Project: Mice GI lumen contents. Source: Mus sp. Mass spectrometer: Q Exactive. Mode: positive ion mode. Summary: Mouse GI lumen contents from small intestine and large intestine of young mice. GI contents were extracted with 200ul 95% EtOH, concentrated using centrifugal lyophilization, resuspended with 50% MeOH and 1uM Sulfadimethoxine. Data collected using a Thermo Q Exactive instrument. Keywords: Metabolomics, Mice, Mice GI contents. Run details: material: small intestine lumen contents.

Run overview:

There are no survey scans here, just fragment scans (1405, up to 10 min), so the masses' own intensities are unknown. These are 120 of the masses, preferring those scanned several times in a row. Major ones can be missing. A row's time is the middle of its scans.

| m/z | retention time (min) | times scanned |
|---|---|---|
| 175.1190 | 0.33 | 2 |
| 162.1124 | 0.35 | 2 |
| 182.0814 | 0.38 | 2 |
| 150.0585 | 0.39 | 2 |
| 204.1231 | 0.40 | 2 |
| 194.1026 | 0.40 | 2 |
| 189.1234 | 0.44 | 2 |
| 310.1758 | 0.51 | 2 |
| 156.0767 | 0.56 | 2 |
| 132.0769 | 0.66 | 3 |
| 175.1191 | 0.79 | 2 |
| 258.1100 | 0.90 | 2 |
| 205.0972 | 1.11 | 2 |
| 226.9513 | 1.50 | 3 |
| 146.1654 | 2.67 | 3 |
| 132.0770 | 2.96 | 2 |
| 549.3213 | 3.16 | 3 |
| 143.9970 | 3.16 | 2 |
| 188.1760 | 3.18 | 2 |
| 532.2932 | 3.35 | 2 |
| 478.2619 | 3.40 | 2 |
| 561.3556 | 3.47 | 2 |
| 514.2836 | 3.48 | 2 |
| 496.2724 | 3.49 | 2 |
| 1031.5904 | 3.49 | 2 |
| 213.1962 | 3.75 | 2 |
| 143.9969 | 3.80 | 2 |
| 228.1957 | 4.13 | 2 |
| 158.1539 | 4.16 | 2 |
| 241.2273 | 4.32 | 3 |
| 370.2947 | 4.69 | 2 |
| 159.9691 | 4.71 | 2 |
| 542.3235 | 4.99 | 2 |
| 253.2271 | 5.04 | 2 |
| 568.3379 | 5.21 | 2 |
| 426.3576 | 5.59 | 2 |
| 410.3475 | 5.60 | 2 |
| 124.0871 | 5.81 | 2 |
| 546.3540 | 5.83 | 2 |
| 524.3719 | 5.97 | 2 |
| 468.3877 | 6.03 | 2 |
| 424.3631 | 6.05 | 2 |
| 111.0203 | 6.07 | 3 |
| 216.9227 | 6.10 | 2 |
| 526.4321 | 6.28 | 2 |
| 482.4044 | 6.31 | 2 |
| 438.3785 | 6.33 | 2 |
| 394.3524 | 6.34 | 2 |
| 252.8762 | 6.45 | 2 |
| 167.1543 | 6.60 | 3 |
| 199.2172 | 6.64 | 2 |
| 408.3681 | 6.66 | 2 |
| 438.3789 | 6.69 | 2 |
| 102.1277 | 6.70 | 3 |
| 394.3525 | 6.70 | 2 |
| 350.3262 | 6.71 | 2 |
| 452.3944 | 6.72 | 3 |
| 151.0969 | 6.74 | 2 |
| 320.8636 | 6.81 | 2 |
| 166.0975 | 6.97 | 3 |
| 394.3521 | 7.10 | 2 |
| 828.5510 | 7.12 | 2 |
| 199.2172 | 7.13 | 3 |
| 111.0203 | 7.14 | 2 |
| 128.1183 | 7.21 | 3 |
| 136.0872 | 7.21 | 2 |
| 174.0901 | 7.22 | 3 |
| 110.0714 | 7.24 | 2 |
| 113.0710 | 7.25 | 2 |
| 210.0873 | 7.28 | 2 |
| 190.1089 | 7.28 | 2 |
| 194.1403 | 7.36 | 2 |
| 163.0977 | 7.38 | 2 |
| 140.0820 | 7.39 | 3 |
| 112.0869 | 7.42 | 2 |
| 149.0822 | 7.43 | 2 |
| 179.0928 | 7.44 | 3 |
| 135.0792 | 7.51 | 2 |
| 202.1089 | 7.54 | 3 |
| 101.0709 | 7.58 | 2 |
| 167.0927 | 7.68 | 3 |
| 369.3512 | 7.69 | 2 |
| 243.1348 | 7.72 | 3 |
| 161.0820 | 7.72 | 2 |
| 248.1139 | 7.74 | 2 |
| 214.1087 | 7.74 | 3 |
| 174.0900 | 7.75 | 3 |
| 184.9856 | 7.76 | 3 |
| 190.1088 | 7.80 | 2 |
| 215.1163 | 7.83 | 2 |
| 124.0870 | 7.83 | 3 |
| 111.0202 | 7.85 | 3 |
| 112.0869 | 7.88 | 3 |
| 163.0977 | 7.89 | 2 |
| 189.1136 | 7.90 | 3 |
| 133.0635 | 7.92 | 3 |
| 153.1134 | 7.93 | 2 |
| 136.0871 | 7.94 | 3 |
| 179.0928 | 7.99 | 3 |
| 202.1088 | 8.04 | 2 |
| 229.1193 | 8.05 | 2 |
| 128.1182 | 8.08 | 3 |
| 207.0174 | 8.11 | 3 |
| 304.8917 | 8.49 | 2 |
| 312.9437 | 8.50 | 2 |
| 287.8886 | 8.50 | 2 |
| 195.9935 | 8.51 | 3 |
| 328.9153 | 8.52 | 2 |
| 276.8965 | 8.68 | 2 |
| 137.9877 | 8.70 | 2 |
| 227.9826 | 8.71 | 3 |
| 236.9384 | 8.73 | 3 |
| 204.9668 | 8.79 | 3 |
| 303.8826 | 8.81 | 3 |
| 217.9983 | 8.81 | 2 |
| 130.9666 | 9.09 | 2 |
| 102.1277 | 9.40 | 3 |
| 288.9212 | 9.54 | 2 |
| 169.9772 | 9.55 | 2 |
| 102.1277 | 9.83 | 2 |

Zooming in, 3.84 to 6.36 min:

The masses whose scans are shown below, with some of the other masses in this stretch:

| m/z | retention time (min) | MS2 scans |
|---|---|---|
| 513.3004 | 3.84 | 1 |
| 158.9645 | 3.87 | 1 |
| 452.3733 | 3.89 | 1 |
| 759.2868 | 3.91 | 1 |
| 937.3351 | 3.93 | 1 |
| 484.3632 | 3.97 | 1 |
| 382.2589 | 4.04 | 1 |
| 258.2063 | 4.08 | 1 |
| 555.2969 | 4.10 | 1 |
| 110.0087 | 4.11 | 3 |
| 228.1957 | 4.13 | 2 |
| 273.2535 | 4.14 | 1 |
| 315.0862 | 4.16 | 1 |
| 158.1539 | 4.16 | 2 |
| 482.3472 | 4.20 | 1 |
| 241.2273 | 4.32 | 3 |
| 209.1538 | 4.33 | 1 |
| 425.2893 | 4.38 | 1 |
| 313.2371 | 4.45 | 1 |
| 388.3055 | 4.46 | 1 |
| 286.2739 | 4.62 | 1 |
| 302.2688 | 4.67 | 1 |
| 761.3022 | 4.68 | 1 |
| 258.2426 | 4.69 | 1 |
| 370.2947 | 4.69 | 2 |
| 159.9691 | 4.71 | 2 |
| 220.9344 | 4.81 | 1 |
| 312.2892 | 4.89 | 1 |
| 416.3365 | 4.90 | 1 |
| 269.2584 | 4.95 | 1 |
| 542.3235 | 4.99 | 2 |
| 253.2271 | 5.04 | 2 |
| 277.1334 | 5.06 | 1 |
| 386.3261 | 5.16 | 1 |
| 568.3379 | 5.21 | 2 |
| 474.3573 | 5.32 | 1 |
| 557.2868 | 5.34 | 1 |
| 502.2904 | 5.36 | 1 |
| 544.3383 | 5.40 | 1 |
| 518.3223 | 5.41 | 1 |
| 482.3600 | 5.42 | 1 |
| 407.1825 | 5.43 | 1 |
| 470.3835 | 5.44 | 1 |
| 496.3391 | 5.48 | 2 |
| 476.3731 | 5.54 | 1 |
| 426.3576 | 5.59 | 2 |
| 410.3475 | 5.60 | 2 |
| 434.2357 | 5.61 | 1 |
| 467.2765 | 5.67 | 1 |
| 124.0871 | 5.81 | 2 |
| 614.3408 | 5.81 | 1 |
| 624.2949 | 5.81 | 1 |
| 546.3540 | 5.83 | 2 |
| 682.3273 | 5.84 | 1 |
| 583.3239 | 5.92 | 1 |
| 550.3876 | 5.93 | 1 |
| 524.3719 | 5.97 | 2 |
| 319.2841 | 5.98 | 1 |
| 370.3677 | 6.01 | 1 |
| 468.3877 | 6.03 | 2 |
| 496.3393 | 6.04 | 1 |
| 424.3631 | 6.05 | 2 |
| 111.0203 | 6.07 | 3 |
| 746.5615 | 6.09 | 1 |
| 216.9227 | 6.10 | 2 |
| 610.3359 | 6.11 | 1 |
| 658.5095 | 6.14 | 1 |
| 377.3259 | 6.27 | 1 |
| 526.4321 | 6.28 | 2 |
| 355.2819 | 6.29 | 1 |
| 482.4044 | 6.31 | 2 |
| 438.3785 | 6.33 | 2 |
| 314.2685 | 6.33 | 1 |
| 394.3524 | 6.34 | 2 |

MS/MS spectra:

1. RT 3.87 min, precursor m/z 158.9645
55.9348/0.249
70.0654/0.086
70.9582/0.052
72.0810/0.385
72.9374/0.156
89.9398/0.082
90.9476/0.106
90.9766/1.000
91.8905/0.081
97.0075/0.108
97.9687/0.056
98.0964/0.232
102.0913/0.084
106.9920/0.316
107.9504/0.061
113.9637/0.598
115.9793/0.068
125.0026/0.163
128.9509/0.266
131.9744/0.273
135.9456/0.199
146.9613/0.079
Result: Likely salt cluster ion. Confidence 0.80.

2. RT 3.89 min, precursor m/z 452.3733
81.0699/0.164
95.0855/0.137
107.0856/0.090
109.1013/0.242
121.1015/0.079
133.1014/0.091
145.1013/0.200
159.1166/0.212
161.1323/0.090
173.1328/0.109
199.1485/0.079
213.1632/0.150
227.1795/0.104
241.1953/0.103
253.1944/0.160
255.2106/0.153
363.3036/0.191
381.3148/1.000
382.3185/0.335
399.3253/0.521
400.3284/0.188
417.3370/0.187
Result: C27H50NO4+; most likely C27H46O4 as [M+NH4]+. No structure assigned. Confidence 0.97. Class: Steroids and steroid derivatives.
Peak assignments:
  81.0699 = C6H9+
  95.0855 = C7H11+
  107.0856 = C8H11+
  109.1013 = C8H13+
  121.1015 = C9H13+
  133.1014 = C10H13+
  145.1013 = C11H13+
  159.1166 = C12H15+
  161.1323 = C12H17+
  173.1328 = C13H17+
  199.1485 = C15H19+
  213.1632 = C16H21+
  227.1795 = C17H23+
  241.1953 = C18H25+
  363.3036 = C27H39+
  381.3148 = C27H41O+
  399.3253 = C27H43O2+ (2 H2O + NH3 lost)
  417.3370 = C27H45O3+ (H2O + NH3 lost)
Possible structures for C27H46O4 [M+NH4]+ (probability):
  3alpha,7alpha,12alpha-trihydroxy-5beta-cholestan-26-al, CC(C=O)CCCC(C)C1CCC2C3C(O)CC4CC(O)CCC4(C)C3CC(O)C12C 0.12
  5-Cholestene-3beta,7alpha,12alpha,25-tetrol, CC(CCCC(C)(C)O)C1CCC2C3C(O)C=C4CC(O)CCC4(C)C3CC(O)C12C 0.04
  CC(CCC(O)C(C)(C)O)C1CCC2C3C(O)CC4CC(=O)CCC4(C)C3CCC12C 0.03
  not listed 0.81

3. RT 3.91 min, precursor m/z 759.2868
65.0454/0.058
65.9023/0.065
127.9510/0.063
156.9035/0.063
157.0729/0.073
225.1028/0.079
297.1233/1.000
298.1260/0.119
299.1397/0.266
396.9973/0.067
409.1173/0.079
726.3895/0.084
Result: C39H43N4O12+; most likely C39H42N4O12 as [M+H]+. No structure assigned. Confidence 0.82. Class: Tetrapyrroles and derivatives. This scan alone may not settle the call.
Peak assignments:
  157.0729 = C5H9N4O2+
  225.1028 = C14H13N2O+
  297.1233 = C17H17N2O3+
  299.1397 = C17H19N2O3+
  409.1173 = C25H17N2O4+

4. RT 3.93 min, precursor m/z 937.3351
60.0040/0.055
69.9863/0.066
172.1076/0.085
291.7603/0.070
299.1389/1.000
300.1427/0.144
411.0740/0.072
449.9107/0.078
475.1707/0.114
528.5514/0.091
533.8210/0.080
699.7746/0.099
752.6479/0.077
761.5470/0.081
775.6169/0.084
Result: C45H53N4O18+; most likely C45H52N4O18 as [M+H]+. No structure assigned. Confidence 0.73. Class: Tetrapyrroles and derivatives.
Peak assignments:
  172.1076 = C7H14N3O2+
  299.1389 = C17H19N2O3+

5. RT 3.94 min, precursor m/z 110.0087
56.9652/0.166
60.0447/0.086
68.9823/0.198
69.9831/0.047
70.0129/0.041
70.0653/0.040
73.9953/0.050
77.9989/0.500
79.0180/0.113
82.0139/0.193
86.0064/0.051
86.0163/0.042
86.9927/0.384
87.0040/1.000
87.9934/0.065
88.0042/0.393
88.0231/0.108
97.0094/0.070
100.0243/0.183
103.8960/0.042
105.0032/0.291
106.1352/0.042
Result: Reads as magnesium adduct ion (MgC3H4NO2+). Confidence 0.96.

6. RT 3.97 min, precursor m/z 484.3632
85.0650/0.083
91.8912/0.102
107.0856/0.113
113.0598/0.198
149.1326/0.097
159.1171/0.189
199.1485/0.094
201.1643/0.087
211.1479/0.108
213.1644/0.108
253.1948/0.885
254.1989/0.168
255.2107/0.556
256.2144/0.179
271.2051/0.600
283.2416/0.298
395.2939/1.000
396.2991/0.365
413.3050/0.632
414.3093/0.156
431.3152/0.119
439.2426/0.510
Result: C27H50NO6+; most likely C27H46O6 as [M+NH4]+. No structure assigned. Confidence 0.94.
Peak assignments:
  85.0650 = C5H9O+
  107.0856 = C8H11+
  113.0598 = C6H9O2+
  149.1326 = C11H17+
  159.1171 = C12H15+
  199.1485 = C15H19+
  201.1643 = C15H21+
  211.1479 = C16H19+
  213.1644 = C16H21+
  253.1948 = C19H25+
  255.2107 = C19H27+
  395.2939 = C27H39O2+
  413.3050 = C27H41O3+
  431.3152 = C27H43O4+ (2 H2O + NH3 lost)
Possible structures for C27H46O6 [M+NH4]+ (probability):
  CC(CCC(O)C(C)C1C(O)CC2C3C(O)CC4CC(O)CCC4(C)C3CCC21C)C(=O)O 0.35
  CC(CCC(O)C(C)C1CC(O)C2C3C(O)CC4CC(O)CCC4(C)C3CCC12C)C(=O)O 0.13
  CC(CCC(O)C(C)C1CCC2C3C(O)CC4CC(O)CCC4(C)C3CC(O)C12C)C(=O)O 0.05
  not listed 0.47

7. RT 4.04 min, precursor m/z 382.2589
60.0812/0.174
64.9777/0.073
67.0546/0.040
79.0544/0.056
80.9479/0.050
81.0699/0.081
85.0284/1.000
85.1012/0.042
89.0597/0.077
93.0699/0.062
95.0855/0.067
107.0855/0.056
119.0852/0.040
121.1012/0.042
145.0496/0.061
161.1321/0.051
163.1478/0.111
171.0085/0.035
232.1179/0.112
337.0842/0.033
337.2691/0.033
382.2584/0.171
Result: CAR 14:3;O, C21H35NO5, [M+H]+; acylcarnitine by its class-specific fragments.
Peak assignments:
  60.0812 = C3H10N+
  79.0544 = C6H7+
  81.0699 = C6H9+
  85.0284 = C4H5O2+
  85.1012 = C6H13+
  93.0699 = C7H9+
  95.0855 = C7H11+
  107.0855 = C8H11+
  121.1012 = C9H13+
  145.0496 = C6H9O4+
  161.1321 = C12H17+
  163.1478 = C12H19+
  232.1179 = C10H18NO5+
  382.2584 = C21H36NO5+ (precursor)

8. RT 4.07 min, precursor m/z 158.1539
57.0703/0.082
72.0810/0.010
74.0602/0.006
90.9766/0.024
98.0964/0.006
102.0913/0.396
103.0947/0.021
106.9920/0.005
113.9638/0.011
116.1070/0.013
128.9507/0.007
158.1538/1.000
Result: C9H20NO+; most likely C9H19NO as [M+H]+. No structure assigned. Confidence 0.97.
Peak assignments:
  57.0703 = C4H9+
  102.0913 = C5H12NO+ (C4H8 lost)
  158.1538 = C9H20NO+ (precursor)

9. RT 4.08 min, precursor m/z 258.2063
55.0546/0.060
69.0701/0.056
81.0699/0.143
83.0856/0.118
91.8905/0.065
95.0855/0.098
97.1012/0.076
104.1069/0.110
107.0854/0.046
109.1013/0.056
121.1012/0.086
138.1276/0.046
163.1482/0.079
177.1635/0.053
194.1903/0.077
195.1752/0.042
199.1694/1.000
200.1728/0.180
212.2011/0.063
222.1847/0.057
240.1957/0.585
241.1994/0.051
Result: Tentative composition C14H28NO3+. This scan alone may not settle the call. Confidence 0.89.
Peak assignments:
  55.0546 = C4H7+
  69.0701 = C5H9+
  81.0699 = C6H9+
  83.0856 = C6H11+
  95.0855 = C7H11+
  97.1012 = C7H13+
  107.0854 = C8H11+
  109.1013 = C8H13+
  121.1012 = C9H13+
  163.1482 = C12H19+
  177.1635 = C13H21+
  194.1903 = C13H24N+ (CH2O2 + H2O lost)
  195.1752 = C13H23O+ (CH5NO2 lost)
  199.1694 = C12H23O2+ (C2H5NO lost)
  212.2011 = C13H26NO+ (CH2O2 lost)
  222.1847 = C14H24NO+ (2 H2O lost)
  240.1957 = C14H26NO2+ (H2O lost)

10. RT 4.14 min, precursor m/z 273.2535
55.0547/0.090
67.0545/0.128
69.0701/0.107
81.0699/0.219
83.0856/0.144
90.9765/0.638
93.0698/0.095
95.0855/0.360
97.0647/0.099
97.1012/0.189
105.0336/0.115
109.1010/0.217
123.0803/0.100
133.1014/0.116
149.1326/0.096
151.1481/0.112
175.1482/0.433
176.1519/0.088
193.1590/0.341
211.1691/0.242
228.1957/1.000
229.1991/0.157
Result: Tentative composition C15H33N2O2+. This spectrum alone may not be enough to confirm it. Confidence 0.77.
Peak assignments:
  55.0547 = C4H7+
  67.0545 = C5H7+
  69.0701 = C5H9+
  81.0699 = C6H9+
  83.0856 = C6H11+
  93.0698 = C7H9+
  95.0855 = C7H11+
  97.0647 = C6H9O+
  97.1012 = C7H13+
  109.1010 = C8H13+
  123.0803 = C8H11O+
  133.1014 = C10H13+
  149.1326 = C11H17+
  228.1957 = C13H26NO2+ (C2H7N lost)

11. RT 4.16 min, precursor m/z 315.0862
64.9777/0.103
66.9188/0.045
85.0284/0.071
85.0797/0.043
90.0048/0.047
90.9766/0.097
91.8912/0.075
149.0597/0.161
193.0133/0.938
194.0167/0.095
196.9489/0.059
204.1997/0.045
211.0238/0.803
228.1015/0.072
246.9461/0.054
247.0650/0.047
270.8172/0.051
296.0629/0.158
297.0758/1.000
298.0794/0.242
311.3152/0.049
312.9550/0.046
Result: C17H15O6+; most likely C17H14O6 as [M+H]+. No structure assigned. Confidence 0.94.
Peak assignments:
  85.0284 = C4H5O2+
  149.0597 = C9H9O2+
  193.0133 = C9H5O5+
  211.0238 = C9H7O6+
  297.0758 = C17H13O5+ (H2O lost)

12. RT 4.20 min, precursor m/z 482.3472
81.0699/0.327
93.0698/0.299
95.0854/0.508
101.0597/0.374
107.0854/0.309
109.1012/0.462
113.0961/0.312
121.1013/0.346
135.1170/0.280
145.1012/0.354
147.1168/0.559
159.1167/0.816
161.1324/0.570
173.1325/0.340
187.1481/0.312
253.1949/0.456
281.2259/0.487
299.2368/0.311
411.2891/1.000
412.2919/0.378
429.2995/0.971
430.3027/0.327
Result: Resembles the [M+NH4]+ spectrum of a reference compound (CCC1C(O)C2C(CC(O)C3(C)C(C(C)CC(C)C(=O)O)CCC23)C2(C)CCC(O)CC12, m/z 468.3684); the precursor differs by +O -H2. Ion C27H48NO6+, neutral C27H44O6. The link is tentative.
Peak assignments:
  81.0699 = C6H9+
  93.0698 = C7H9+
  95.0854 = C7H11+
  107.0854 = C8H11+
  109.1012 = C8H13+
  121.1013 = C9H13+
  135.1170 = C10H15+
  145.1012 = C11H13+
  147.1168 = C11H15+
  159.1167 = C12H15+
  161.1324 = C12H17+
  173.1325 = C13H17+
  187.1481 = C14H19+
  253.1949 = C19H25+
  411.2891 = C27H39O3+
  429.2995 = C27H41O4+ (2 H2O + NH3 lost)

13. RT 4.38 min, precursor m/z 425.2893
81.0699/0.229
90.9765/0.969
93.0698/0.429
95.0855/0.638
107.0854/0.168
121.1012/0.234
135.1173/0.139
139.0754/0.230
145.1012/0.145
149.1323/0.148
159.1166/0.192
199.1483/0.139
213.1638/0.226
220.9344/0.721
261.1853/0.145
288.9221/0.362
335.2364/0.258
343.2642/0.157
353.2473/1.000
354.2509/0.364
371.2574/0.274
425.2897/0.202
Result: C24H41O6+; most likely C24H40O6 as [M+H]+. No structure assigned. Confidence 0.92. Class: Steroids and steroid derivatives.
Peak assignments:
  81.0699 = C6H9+
  93.0698 = C7H9+
  95.0855 = C7H11+
  107.0854 = C8H11+
  121.1012 = C9H13+
  135.1173 = C10H15+
  139.0754 = C8H11O2+
  145.1012 = C11H13+
  149.1323 = C11H17+
  159.1166 = C12H15+
  199.1483 = C15H19+
  213.1638 = C16H21+
  261.1853 = C17H25O2+
  335.2364 = C24H31O+
  343.2642 = C23H35O2+
  353.2473 = C24H33O2+
  371.2574 = C24H35O3+ (3 H2O lost)
  425.2897 = C24H41O6+ (precursor)

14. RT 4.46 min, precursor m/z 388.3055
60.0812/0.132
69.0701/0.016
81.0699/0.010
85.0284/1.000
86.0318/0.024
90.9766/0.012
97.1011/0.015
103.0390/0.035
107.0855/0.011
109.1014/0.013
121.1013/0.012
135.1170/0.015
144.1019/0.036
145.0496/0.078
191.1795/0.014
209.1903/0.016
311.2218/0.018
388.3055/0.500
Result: acylcarnitine; CAR 14:0;O; C21H41NO5; [M+H]+.
Peak assignments:
  60.0812 = C3H10N+
  85.0284 = C4H5O2+
  145.0496 = C6H9O4+
  388.3055 = C21H42NO5+ (precursor)

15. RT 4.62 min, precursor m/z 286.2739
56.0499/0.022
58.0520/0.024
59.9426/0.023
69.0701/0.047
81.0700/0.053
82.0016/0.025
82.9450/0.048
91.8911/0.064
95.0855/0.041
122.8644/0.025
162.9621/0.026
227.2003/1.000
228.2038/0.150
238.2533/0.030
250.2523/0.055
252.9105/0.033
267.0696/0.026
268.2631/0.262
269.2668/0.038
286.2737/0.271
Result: Ion formula C17H36NO2+; adduct and structure open. Confidence 1.00.
Peak assignments:
  69.0701 = C5H9+
  81.0700 = C6H9+
  95.0855 = C7H11+
  227.2003 = C14H27O2+ (C3H9N lost)
  250.2523 = C17H32N+ (2 H2O lost)
  268.2631 = C17H34NO+ (H2O lost)
  286.2737 = C17H36NO2+ (precursor)
Possible structures for C17H36NO2 [M]+ (probability):
  2-dodecanoyloxyethyl(trimethyl)azanium, CCCCCCCCCCCC(=O)OCC[N+](C)(C)C 0.36
  not listed 0.64

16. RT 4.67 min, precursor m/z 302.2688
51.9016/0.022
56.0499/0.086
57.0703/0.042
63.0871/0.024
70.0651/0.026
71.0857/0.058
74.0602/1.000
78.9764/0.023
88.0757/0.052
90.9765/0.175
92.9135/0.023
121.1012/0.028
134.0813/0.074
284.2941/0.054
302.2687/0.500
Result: Ion formula C17H36NO3+; adduct and structure open. Confidence 1.00.
Peak assignments:
  56.0499 = C3H6N+
  57.0703 = C4H9+
  71.0857 = C5H11+
  74.0602 = C3H8NO+
  88.0757 = C4H10NO+
  134.0813 = C5H12NO3+
  302.2687 = C17H36NO3+ (precursor)

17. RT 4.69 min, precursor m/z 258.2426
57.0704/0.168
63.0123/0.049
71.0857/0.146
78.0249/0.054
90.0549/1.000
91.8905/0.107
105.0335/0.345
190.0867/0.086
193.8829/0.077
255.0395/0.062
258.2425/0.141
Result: C15H32NO2+; most likely C15H31NO2 as [M+H]+. No structure assigned. Confidence 0.96.
Peak assignments:
  57.0704 = C4H9+
  71.0857 = C5H11+
  90.0549 = C3H8NO2+
  258.2425 = C15H32NO2+ (precursor)

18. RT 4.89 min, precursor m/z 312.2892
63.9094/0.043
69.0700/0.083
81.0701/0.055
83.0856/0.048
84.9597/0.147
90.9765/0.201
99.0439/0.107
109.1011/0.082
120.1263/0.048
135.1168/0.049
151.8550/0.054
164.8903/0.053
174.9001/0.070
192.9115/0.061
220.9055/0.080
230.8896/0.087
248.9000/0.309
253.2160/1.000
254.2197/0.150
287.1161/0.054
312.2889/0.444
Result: Tentative composition C19H38NO2+. Confidence 0.77.
Peak assignments:
  69.0700 = C5H9+
  81.0701 = C6H9+
  83.0856 = C6H11+
  99.0439 = C5H7O2+
  109.1011 = C8H13+
  135.1168 = C10H15+
  253.2160 = C16H29O2+ (C3H9N lost)
  312.2889 = C19H38NO2+ (precursor)

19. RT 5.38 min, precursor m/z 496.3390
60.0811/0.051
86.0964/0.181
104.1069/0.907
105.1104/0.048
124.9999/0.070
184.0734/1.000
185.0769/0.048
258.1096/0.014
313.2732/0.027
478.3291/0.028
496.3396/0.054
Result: lysophosphatidylcholine; LPC 16:0; C24H50NO7P; [M+H]+.
Peak assignments:
  60.0811 = C3H10N+
  86.0964 = C5H12N+
  104.1069 = C5H14NO+
  124.9999 = C2H6O4P+
  184.0734 = C5H15NO4P+
  496.3396 = C24H51NO7P+ (precursor)

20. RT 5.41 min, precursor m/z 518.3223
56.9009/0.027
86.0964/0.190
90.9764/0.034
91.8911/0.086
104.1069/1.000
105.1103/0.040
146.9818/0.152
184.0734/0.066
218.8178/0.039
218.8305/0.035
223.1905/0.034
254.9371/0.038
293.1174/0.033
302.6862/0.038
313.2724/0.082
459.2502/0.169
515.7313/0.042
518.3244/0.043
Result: Comes out with scan 19, and the two masses fit one molecule, C24H50NO7P, as [M+H]+ there and [M+Na]+ here. Probably LPC 16:0, C24H50NO7P, as [M+Na]+. Confidence 0.70.
Peak assignments:
  86.0964 = C5H12N+
  104.1069 = C5H14NO+
  146.9818 = C2H5NaO4P+
  518.3244 = C24H50NNaO7P+ (precursor)

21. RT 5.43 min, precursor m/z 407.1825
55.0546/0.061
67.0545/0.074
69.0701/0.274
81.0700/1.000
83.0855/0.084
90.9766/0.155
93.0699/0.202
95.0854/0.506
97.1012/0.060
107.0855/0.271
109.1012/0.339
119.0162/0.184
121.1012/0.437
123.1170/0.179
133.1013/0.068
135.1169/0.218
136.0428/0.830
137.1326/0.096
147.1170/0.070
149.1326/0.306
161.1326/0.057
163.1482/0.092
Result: Small ions: 163.1482 C12H19+, 161.1326 C12H17+, 149.1326 C11H17+, 147.1170 C11H15+, 137.1326 C10H17+, 135.1169 C10H15+, 133.1013 C10H13+, 123.1170 C9H15+, 121.1012 C9H13+, 109.1012 C8H13+, 107.0855 C8H11+, 97.1012 C7H13+, 95.0854 C7H11+, 93.0699 C7H9+, 83.0855 C6H11+, 81.0700 C6H9+, 69.0701 C5H9+, 67.0545 C5H7+, 55.0546 C4H7+.

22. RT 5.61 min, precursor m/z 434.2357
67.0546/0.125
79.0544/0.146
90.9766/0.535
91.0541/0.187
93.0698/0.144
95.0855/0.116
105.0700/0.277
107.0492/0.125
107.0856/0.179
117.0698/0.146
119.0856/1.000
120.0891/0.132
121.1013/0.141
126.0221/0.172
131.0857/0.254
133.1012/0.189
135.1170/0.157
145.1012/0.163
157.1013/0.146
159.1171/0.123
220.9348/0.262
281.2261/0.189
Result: C24H36NO4S+; most likely C24H35NO4S as [M+H]+. No structure assigned. Confidence 0.82.
Peak assignments:
  67.0546 = C5H7+
  79.0544 = C6H7+
  91.0541 = C7H7+
  93.0698 = C7H9+
  95.0855 = C7H11+
  105.0700 = C8H9+
  107.0492 = C7H7O+
  107.0856 = C8H11+
  117.0698 = C9H9+
  119.0856 = C9H11+
  121.1013 = C9H13+
  126.0221 = C2H8NO3S+
  131.0857 = C10H11+
  133.1012 = C10H13+
  135.1170 = C10H15+
  145.1012 = C11H13+
  157.1013 = C12H13+
  159.1171 = C12H15+
  281.2261 = C21H29+

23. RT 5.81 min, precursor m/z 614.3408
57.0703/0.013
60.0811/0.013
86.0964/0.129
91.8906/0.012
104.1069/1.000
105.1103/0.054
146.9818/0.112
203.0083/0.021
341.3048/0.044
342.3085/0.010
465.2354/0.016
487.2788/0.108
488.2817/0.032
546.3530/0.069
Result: Small ions: 104.1069 C5H14NO+, 86.0964 C5H12N+. Often a marker: 104.1069 (choline); isomers are possible.

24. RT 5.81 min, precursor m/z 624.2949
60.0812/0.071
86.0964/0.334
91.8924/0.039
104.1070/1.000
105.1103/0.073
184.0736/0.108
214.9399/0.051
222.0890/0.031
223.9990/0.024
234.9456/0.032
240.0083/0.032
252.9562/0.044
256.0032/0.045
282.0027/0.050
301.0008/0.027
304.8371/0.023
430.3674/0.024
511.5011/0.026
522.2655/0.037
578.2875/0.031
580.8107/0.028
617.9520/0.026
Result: Small ions: 104.1070 C5H14NO+, 86.0964 C5H12N+, 60.0812 C3H10N+. Often a marker: 104.1070 (choline); isomers are possible.

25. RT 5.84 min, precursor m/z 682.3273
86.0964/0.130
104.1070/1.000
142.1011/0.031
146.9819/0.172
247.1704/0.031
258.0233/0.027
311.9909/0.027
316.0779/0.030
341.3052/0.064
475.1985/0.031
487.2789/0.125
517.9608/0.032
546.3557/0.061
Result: Small ions: 104.1070 C5H14NO+, 86.0964 C5H12N+. Often a marker: 104.1070 (choline); isomers are possible.

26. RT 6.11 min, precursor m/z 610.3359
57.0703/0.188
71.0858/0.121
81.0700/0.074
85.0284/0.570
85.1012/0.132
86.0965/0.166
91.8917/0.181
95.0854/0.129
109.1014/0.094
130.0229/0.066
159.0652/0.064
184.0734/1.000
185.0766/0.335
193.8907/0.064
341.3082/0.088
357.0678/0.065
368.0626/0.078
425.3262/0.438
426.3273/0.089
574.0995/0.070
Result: Tentatively the lipid PS 22:1;O (C28H52NO11P, [M+H]+). Confidence 0.89.
Peak assignments:
  57.0703 = C4H9+
  71.0858 = C5H11+
  81.0700 = C6H9+
  85.0284 = C4H5O2+
  85.1012 = C6H13+
  86.0965 = C5H12N+
  95.0854 = C7H11+
  109.1014 = C8H13+
  159.0652 = C7H11O4+
  184.0734 = C5H15NO4P+
  425.3262 = C25H45O5+

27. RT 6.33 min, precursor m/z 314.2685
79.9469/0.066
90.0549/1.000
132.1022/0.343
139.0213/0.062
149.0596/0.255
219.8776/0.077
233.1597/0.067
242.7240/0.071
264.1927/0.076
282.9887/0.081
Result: Tentatively 2-(pentadecanoylamino)propanoic acid, CCCCCCCCCCCCCCC(=O)NC(C)C(=O)O or a related isomer (C18H35NO3, [M+H]+). Confidence 0.50. Class: Carboxylic acids and derivatives.
Peak assignments:
  90.0549 = C3H8NO2+
  132.1022 = C6H14NO2+

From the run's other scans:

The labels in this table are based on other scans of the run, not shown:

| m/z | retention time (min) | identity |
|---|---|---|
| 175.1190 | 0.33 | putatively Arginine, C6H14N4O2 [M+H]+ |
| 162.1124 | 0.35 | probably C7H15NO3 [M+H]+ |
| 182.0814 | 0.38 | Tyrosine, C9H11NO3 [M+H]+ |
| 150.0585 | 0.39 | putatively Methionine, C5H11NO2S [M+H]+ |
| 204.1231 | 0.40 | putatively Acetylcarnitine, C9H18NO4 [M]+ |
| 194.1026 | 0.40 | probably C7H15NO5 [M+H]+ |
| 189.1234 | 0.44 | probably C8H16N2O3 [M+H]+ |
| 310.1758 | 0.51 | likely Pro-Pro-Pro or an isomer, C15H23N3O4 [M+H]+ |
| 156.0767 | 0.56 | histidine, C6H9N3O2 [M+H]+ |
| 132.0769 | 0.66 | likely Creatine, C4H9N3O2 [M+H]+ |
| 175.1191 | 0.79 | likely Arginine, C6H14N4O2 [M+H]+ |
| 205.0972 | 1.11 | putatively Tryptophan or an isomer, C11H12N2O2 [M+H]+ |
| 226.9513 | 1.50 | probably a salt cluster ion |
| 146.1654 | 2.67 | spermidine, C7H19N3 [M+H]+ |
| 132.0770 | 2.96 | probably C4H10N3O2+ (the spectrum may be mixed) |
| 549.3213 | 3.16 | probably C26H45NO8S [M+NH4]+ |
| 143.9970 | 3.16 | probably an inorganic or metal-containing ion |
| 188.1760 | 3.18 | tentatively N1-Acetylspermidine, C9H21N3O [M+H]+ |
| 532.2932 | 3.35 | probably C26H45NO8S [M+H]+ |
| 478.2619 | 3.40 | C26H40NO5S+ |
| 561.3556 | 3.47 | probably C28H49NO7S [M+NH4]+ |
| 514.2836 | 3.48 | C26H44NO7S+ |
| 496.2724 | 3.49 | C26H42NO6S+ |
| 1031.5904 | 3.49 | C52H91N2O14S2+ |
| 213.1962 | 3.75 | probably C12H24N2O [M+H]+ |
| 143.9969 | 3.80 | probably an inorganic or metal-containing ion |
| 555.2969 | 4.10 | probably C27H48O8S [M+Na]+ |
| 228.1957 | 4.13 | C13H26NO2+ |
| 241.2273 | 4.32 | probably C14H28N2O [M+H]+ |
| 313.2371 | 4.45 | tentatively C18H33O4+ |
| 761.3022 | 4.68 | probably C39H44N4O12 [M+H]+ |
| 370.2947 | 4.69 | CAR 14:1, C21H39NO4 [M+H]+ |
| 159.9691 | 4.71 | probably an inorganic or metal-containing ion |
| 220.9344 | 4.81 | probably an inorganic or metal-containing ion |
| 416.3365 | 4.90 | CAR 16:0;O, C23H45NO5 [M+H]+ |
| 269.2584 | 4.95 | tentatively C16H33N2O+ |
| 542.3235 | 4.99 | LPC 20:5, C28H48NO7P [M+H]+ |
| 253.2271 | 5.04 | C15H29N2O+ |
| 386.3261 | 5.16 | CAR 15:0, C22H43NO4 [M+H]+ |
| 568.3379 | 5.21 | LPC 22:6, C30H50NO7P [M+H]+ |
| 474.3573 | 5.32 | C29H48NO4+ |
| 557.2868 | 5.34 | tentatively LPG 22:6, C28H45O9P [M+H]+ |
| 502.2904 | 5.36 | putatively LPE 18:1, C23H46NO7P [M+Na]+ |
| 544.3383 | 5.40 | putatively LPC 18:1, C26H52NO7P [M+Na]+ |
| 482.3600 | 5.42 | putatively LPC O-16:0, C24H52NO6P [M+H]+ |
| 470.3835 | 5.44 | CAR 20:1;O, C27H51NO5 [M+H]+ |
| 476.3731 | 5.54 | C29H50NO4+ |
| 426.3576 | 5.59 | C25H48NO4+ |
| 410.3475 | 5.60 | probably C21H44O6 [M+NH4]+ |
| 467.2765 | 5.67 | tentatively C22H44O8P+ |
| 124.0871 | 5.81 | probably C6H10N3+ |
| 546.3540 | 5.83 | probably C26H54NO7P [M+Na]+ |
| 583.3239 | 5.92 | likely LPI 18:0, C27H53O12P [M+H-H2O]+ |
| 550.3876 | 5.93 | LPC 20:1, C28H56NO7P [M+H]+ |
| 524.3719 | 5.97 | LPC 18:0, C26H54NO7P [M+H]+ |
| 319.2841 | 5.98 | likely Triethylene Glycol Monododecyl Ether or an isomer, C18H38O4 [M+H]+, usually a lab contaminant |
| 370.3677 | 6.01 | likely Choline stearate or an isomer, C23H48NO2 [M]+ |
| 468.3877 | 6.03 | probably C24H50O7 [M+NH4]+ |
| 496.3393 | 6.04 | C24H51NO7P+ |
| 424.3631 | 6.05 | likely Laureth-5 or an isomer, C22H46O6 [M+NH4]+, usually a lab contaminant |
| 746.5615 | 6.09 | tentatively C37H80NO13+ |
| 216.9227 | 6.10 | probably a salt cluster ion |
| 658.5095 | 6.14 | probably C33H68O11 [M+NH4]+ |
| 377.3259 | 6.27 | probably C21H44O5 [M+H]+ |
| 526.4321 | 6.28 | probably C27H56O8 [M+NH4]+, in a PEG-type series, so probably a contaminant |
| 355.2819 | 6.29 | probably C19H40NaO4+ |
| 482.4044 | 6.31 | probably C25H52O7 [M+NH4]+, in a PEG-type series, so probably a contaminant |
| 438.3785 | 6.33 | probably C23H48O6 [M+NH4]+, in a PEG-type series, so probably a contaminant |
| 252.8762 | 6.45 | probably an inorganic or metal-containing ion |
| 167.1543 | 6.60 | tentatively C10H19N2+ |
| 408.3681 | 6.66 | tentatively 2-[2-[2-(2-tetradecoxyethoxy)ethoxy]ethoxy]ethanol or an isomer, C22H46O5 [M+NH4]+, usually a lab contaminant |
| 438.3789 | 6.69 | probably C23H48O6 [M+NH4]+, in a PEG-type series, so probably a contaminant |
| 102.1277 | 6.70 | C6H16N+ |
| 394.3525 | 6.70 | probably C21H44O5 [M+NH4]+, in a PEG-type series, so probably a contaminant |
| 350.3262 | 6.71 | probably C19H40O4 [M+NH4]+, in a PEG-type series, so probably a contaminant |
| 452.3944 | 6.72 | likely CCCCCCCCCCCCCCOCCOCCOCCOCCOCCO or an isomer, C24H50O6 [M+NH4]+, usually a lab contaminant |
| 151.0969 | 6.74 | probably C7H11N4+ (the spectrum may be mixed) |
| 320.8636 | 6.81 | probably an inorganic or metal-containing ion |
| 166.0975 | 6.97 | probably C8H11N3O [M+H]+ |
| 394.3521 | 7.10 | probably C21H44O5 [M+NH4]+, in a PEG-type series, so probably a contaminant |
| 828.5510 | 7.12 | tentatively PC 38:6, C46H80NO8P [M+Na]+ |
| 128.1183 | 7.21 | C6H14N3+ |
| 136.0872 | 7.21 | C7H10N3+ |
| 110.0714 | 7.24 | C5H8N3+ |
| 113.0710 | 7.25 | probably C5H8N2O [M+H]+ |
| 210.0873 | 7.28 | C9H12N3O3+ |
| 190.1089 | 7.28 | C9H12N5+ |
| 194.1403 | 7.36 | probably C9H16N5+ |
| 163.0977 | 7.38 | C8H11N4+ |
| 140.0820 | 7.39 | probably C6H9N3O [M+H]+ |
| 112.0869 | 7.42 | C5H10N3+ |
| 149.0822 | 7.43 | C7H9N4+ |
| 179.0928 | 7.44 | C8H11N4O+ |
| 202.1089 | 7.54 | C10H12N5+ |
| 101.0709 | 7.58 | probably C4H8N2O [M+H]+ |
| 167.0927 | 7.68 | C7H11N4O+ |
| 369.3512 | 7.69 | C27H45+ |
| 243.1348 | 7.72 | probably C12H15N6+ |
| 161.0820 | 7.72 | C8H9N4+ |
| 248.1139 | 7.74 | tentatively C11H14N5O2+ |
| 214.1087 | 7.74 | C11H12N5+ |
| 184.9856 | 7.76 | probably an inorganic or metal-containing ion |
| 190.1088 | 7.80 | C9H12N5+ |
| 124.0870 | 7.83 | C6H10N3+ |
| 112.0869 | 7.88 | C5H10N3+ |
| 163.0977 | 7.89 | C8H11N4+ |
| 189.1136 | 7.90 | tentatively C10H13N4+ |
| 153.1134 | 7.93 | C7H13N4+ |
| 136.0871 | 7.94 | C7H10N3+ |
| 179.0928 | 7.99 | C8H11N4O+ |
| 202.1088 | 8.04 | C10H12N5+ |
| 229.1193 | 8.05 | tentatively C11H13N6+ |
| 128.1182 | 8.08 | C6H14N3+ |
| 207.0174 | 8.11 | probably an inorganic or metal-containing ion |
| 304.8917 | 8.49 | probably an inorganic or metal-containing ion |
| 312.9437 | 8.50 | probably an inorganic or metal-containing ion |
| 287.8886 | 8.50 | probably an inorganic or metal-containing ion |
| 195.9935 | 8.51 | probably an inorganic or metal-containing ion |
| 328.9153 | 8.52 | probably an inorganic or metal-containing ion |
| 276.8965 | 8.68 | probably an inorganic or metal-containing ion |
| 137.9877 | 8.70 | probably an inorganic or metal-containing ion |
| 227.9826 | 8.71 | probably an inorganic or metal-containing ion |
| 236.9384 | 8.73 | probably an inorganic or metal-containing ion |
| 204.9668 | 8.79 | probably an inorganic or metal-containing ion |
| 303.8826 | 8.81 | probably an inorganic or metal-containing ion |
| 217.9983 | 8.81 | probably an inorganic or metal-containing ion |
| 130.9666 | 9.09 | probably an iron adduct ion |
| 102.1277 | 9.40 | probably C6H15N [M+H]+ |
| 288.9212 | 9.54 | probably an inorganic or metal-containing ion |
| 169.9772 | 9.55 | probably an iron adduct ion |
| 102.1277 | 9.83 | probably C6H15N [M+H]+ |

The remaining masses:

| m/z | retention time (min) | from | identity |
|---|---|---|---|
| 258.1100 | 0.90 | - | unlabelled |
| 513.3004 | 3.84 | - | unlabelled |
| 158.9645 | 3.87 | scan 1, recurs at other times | probably a salt cluster ion (perhaps background, or a peak's tail) |
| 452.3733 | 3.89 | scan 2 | probably C27H46O4 [M+NH4]+ |
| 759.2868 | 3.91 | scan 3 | probably C39H42N4O12 [M+H]+ |
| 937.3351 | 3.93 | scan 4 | probably C45H52N4O18 [M+H]+ |
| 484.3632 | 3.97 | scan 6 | probably C27H46O6 [M+NH4]+ |
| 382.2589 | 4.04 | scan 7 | CAR 14:3;O, C21H35NO5 [M+H]+ |
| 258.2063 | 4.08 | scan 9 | tentatively C14H28NO3+ |
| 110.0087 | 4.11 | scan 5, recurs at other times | probably a magnesium adduct ion (perhaps background, or a peak's tail) |
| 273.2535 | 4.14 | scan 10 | tentatively C15H33N2O2+ |
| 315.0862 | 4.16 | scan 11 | probably C17H14O6 [M+H]+ |
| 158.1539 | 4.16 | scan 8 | probably C9H19NO [M+H]+ |
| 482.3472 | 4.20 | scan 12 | probably C27H44O6 [M+NH4]+ |
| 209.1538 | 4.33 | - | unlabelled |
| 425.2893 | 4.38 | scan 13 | probably C24H40O6 [M+H]+ |
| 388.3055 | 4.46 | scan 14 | CAR 14:0;O, C21H41NO5 [M+H]+ |
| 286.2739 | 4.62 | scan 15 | C17H36NO2+ |
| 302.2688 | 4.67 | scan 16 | C17H36NO3+ |
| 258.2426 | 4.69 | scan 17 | probably C15H31NO2 [M+H]+ |
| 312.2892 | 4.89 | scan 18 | tentatively C19H38NO2+ |
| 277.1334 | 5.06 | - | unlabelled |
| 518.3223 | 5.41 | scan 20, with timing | probably [M+Na]+ of the molecule that gives 496.3391 (LPC 16:0) |
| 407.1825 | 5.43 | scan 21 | unlabelled |
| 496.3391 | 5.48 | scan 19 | LPC 16:0, C24H50NO7P [M+H]+ |
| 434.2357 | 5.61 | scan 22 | probably C24H35NO4S [M+H]+ |
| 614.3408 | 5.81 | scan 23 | unlabelled |
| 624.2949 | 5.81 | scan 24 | unlabelled |
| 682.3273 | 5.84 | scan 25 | unlabelled |
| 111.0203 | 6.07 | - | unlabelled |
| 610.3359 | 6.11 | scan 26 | tentatively PS 22:1;O, C28H52NO11P [M+H]+ |
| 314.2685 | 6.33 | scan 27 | tentatively 2-(pentadecanoylamino)propanoic acid or an isomer, C18H35NO3 [M+H]+ |
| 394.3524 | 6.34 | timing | probably [M+NH4]+ of the molecule that gives 377.3259 (C21H44O5) |
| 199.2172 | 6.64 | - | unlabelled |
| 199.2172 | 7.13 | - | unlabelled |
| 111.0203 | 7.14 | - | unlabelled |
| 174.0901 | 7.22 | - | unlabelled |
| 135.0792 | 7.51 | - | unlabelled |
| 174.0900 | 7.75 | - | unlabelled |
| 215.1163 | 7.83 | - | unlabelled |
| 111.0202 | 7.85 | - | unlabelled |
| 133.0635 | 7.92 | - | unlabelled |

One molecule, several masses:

- At 5.48 min, 2 masses probably come from one molecule, LPC 16:0 (C24H50NO7P): 496.3391 [M+H]+ and 518.3223 [M+Na]+.
- At 6.27 min, 2 masses probably come from one molecule, C21H44O5: 377.3259 [M+H]+ and 394.3524 [M+NH4]+.